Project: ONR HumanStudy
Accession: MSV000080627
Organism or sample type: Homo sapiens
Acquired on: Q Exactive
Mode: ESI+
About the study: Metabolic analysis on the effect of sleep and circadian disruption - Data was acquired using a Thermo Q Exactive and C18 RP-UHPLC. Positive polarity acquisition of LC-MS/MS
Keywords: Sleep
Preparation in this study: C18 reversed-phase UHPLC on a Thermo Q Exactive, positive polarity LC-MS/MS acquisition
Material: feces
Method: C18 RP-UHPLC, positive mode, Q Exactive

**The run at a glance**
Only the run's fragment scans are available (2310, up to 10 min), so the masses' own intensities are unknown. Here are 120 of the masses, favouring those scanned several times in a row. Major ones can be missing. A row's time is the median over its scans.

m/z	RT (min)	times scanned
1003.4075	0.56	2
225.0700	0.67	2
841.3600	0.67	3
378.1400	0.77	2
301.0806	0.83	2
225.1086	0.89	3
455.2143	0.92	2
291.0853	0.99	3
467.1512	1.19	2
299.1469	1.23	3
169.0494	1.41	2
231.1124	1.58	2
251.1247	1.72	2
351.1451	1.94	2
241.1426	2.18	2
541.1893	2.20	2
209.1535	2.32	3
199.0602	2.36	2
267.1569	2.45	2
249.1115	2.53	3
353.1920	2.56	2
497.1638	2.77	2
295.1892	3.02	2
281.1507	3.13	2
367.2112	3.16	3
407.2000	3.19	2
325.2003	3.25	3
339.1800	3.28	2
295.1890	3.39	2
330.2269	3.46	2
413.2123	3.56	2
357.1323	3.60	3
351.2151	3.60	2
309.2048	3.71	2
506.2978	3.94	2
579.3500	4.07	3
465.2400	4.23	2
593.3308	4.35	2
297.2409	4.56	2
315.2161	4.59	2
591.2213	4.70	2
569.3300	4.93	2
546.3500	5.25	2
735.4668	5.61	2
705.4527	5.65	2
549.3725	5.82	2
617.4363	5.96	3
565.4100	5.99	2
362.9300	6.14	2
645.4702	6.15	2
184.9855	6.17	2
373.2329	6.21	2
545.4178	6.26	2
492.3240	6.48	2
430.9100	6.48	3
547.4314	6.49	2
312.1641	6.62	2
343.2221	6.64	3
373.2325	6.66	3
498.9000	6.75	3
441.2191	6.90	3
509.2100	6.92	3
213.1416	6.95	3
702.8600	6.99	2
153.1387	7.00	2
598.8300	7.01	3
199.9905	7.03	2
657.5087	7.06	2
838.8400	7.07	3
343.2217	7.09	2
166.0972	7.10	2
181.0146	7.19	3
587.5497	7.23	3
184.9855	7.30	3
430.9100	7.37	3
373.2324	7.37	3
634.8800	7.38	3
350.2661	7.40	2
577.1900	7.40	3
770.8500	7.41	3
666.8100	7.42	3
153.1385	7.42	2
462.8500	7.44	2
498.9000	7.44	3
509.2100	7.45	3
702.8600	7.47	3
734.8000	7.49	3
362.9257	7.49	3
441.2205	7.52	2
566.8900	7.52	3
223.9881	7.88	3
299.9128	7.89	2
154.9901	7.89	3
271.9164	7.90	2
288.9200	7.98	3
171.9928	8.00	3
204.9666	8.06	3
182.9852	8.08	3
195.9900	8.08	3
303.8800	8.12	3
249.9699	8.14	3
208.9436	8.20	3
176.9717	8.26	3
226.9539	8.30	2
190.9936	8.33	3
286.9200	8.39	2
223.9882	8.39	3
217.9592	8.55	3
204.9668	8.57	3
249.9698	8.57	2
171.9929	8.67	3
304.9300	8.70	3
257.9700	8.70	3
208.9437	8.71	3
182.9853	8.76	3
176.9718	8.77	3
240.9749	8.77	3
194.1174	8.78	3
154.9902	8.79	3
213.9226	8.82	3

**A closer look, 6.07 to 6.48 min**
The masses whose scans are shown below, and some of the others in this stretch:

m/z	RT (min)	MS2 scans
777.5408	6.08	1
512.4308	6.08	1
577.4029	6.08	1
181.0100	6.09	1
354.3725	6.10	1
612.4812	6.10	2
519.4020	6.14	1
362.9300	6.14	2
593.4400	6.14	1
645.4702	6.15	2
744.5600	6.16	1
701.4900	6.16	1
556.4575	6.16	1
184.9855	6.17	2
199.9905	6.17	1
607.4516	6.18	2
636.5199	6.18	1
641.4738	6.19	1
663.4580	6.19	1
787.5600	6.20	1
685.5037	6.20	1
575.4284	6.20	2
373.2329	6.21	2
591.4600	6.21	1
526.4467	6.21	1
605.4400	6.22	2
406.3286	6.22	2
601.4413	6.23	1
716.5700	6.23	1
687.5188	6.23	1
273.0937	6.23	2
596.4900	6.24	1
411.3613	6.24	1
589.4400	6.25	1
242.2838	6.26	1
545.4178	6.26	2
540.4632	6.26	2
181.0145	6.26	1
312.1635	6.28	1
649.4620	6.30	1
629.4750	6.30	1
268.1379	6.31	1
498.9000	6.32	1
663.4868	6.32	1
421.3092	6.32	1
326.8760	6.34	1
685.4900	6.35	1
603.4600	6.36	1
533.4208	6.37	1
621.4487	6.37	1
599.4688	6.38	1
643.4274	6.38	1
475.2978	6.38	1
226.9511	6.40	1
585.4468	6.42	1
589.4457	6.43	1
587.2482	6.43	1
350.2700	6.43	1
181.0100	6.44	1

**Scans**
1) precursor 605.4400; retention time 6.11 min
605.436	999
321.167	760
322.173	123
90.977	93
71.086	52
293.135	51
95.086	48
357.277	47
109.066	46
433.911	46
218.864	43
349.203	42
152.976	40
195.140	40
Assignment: Tentative composition C36H61O7+. This scan alone may not settle the call.

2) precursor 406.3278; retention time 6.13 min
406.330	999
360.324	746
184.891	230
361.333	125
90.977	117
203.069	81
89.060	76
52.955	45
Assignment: Losses from the precursor: CH2O2 to 360.324. Small ions: 89.060 C4H9O2+. No confident formula. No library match.

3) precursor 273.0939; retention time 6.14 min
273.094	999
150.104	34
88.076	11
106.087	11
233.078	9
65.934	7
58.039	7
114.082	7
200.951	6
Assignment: Tentative composition C10H18NaO7+. This ion alone may not settle the call.

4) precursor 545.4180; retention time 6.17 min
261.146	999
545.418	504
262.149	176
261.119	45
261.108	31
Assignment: Tentative composition C32H58NaO5+. This scan alone may not settle the call.
Assigned peaks: 261.146 C14H22NaO3+; 545.418 precursor

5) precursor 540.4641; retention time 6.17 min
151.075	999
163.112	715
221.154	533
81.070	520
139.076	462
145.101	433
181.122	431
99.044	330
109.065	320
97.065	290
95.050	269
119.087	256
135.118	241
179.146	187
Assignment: Small ions: 145.101 C11H13+, 95.050 C6H7O+, 81.070 C6H9+. Ranked ion formulas (unconfirmed): C32H62NO5+, score 0.30. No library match.

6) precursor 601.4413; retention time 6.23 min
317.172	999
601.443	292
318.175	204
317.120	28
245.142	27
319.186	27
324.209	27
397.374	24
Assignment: Likely formula C35H62O6 ([M+Na]+, ion C35H62NaO6+). This ion alone may not settle the call.
Assigned peaks: 317.172 C17H26NaO4+; 601.443 precursor

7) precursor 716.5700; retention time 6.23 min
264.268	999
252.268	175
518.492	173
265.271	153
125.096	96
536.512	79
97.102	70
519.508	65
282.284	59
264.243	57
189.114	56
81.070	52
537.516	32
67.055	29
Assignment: Probably HexCer 34:1;O3, C40H77NO9, as [M+H]+.
Assigned peaks: 81.070 C6H9+; 97.102 C7H13+; 252.268 C17H34N+; 264.268 C18H34N+; 518.492 C34H64NO2+

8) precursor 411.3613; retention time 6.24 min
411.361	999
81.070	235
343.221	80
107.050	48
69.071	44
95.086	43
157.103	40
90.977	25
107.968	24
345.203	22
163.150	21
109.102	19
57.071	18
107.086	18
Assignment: Likely formula C29H46O ([M+H]+, ion C29H47O+). Likely class: Steroids and steroid derivatives.
Chance of each structure for C29H46O [M+H]+: Stigmasta-3,5-dien-7-one, CCC(CCC(C)C1CCC2C3C(=O)C=C4C=CCCC4(C)C3CCC12C)C(C)C (0.53); Stigmasta-4,6-dien-3-one, CCC(CCC(C)C1CCC2C3C=CC4=CC(=O)CCC4(C)C3CCC12C)C(C)C (0.06); CCC(CCC(C)C1CCC2C3CC(=O)C4=CC=CCC4(C)C3CCC12C)C(C)C (0.05); not listed (0.36)
Assigned peaks: 57.071 C4H9+; 69.071 C5H9+; 81.070 C6H9+; 95.086 C7H11+; 107.050 C7H7O+; 107.086 C8H11+; 109.102 C8H13+; 411.361 precursor

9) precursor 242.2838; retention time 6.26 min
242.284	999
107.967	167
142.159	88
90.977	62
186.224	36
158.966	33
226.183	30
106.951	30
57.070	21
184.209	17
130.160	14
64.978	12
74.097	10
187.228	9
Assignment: The ion is C16H36N+. This scan alone may not settle the call.

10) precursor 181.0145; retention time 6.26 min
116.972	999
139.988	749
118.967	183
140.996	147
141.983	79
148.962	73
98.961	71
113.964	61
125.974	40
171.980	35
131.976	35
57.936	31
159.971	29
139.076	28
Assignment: Likely inorganic or metal-containing ion.

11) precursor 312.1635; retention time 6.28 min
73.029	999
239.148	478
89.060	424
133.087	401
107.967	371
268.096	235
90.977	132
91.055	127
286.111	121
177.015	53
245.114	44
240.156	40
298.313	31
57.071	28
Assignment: Tentative composition C12H26NO8+.
Assigned peaks: 73.029 C3H5O2+; 89.060 C4H9O2+; 91.055 C7H7+; 239.148 C10H23O6+ (C2H3NO2 lost)

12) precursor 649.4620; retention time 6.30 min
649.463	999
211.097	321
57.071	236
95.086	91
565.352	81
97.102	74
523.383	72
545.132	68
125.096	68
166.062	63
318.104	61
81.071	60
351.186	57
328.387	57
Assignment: Small ions: 97.102 C7H13+, 95.086 C7H11+, 81.071 C6H9+, 57.071 C4H9+. No confident formula. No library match.

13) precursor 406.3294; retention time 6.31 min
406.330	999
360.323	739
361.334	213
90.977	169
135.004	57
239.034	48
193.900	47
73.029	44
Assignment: Tentative composition C23H45NNaO3+. This ion alone may not settle the call.
Assigned peaks: 73.029 C3H5O2+; 360.323 C22H43NNaO+ (CH2O2 lost); 406.330 precursor

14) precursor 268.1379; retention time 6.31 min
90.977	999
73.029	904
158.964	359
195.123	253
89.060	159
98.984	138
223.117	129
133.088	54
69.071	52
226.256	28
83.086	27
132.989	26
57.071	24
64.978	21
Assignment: Tentative composition C10H22NO7+. This scan alone may not settle the call.

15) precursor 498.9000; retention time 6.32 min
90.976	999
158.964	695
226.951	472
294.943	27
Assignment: Likely salt cluster ion.

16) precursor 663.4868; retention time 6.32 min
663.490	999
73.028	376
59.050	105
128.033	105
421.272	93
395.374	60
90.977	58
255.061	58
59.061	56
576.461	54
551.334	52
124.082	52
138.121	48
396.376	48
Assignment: Small ions: 73.028 C3H5O2+, 59.061 C2H7N2+, 59.050 C3H7O+. No confident formula. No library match.

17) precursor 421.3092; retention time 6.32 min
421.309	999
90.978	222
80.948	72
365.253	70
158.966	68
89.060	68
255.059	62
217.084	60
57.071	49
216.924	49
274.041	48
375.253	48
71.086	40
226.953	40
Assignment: Small ions: 89.060 C4H9O2+, 71.086 C5H11+, 57.071 C4H9+. No confident formula. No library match.

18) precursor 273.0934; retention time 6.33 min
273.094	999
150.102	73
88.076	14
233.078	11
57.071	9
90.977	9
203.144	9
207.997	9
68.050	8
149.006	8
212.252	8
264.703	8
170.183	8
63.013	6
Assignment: Tentative composition C10H18NaO7+. This ion alone may not settle the call.
Assigned peaks: 57.071 C4H9+; 273.094 precursor

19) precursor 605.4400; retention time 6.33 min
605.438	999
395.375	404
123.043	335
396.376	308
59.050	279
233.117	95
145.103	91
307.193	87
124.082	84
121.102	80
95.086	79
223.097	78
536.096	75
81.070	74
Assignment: Tentative composition C36H61O7+. This scan alone may not settle the call.
Assigned peaks: 59.050 C3H7O+; 81.070 C6H9+; 95.086 C7H11+; 121.102 C9H13+; 123.043 C7H7O2+; 223.097 C12H15O4+; 233.117 C14H17O3+; 396.376 C29H48+•; 605.438 precursor

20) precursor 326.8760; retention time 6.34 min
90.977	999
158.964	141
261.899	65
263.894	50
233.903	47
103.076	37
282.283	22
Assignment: Reads as salt cluster ion (C2H6O6Cl2Na4K+).

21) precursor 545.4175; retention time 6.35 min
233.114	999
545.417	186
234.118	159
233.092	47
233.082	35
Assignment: Tentative composition C32H58NaO5+. This scan alone may not settle the call.
Assigned peaks: 233.114 C12H18NaO3+; 545.417 precursor

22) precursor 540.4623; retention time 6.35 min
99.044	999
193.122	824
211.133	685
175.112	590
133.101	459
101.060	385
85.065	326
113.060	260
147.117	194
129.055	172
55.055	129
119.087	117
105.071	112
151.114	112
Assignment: Tentative composition C32H62NO5+.
Assigned peaks: 55.055 C4H7+; 85.065 C5H9O+; 99.044 C5H7O2+; 101.060 C5H9O2+; 105.071 C8H9+; 113.060 C6H9O2+; 129.055 C6H9O3+; 133.101 C10H13+; 147.117 C11H15+; 175.112 C12H15O+; 193.122 C12H17O2+; 211.133 C12H19O3+

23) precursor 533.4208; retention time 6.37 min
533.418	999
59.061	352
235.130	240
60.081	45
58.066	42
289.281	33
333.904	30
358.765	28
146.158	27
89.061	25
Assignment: Small ions: 89.061 C4H9O2+, 60.081 C3H10N+, 59.061 C2H7N2+, 58.066 C3H8N+. No confident formula. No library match.

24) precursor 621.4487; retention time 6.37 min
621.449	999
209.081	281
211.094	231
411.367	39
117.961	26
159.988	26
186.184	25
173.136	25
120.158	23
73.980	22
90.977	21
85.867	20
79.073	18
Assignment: Likely formula C38H62O5 ([M+Na]+, ion C38H62NaO5+). This ion alone may not settle the call.
Assigned peaks: 209.081 C11H13O4+; 211.094 C9H16NaO4+; 621.449 precursor

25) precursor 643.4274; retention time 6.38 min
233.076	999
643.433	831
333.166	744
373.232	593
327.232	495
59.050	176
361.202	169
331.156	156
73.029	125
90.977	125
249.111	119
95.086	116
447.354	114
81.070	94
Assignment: Comes out with scan 24, and the two masses fit one molecule, C38H62O5, as [M+Na]+ there and [M+2Na-H]+ here. Going by this scan only: Small ions: 95.086 C7H11+, 81.070 C6H9+, 73.029 C3H5O2+, 59.050 C3H7O+. No confident formula. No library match.

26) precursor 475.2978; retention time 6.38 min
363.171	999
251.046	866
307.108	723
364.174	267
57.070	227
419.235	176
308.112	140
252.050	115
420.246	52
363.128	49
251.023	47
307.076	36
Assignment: Likely formula C28H43O4P ([M+H]+, ion C28H44O4P+). Likely class: Organic phosphoric acids and derivatives.
Assigned peaks: 57.070 C4H9+; 251.046 C12H12O4P+; 307.108 C16H20O4P+; 363.171 C20H28O4P+; 419.235 C24H36O4P+ (C4H8 lost)

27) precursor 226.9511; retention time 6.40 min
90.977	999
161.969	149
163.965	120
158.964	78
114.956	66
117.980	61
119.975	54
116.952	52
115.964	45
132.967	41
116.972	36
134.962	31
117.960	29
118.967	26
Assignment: Likely salt cluster ion.

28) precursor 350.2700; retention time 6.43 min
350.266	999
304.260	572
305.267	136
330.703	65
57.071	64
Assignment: Tentative composition C21H36NO3+.

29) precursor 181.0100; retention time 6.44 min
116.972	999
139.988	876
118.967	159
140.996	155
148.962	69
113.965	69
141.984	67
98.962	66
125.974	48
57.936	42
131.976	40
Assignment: Likely inorganic or metal-containing ion. This scan alone may not settle the call.

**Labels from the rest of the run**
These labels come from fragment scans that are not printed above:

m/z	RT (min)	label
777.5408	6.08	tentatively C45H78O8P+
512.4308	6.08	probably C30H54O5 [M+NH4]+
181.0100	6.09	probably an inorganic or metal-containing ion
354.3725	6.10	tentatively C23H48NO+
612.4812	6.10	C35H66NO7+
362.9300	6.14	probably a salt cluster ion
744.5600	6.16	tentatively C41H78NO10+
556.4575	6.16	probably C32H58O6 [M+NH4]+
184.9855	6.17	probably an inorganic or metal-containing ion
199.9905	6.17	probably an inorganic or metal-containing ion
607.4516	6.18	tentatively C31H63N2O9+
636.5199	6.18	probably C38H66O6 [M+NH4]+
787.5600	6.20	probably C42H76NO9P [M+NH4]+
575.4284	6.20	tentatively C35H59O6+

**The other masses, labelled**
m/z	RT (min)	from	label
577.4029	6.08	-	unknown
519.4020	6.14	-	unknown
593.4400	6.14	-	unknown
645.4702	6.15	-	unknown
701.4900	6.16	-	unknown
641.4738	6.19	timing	probably [M+Na]+ of the molecule that gives 636.5199 (C38H66O6)
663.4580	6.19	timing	probably [M+2Na-H]+ of the molecule that gives 636.5199 (C38H66O6)
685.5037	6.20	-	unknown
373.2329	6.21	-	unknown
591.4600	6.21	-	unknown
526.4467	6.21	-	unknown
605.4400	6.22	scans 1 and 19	tentatively C36H61O7+
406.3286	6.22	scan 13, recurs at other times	tentatively C23H45NNaO3+ (perhaps background, or a peak's tail)
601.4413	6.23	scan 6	probably C35H62O6 [M+Na]+
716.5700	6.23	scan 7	likely HexCer 34:1;O3, C40H77NO9 [M+H]+
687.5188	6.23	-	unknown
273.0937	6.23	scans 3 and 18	tentatively C10H18NaO7+
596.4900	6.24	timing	probably [M+NH4]+ of the molecule that gives 601.4413 (C35H62O6)
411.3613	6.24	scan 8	probably C29H46O [M+H]+
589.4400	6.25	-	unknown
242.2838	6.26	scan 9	probably C16H36N+
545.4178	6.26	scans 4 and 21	tentatively C32H58NaO5+
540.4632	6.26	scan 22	tentatively C32H62NO5+
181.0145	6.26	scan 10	probably an inorganic or metal-containing ion
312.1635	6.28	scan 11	tentatively C12H26NO8+
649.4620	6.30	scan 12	unknown
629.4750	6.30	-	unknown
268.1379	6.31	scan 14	tentatively C10H22NO7+
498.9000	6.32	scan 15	probably a salt cluster ion
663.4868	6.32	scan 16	unknown
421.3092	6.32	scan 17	unknown
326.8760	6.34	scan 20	probably a salt cluster ion
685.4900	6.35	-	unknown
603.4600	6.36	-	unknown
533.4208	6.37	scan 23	unknown
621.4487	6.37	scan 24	probably C38H62O5 [M+Na]+
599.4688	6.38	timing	probably [M+H]+ of the molecule that gives 621.4487 (C38H62O5)
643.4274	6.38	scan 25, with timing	probably [M+2Na-H]+ of the molecule that gives 621.4487 (C38H62O5)
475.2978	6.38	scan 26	probably C28H43O4P [M+H]+
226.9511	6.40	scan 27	probably a salt cluster ion
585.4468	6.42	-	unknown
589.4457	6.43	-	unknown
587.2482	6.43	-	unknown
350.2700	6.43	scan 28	tentatively C21H36NO3+
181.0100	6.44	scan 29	probably an inorganic or metal-containing ion

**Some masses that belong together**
- At 6.18 min, 3 masses probably come from one molecule, C38H66O6: 636.5199 [M+NH4]+, 641.4738 [M+Na]+ and 663.4580 [M+2Na-H]+.
- At 6.23 min, 2 masses probably come from one molecule, C35H62O6: 601.4413 [M+Na]+ and 596.4900 [M+NH4]+.
- At 6.37 min, 3 masses probably come from one molecule, C38H62O5: 621.4487 [M+Na]+, 599.4688 [M+H]+ and 643.4274 [M+2Na-H]+.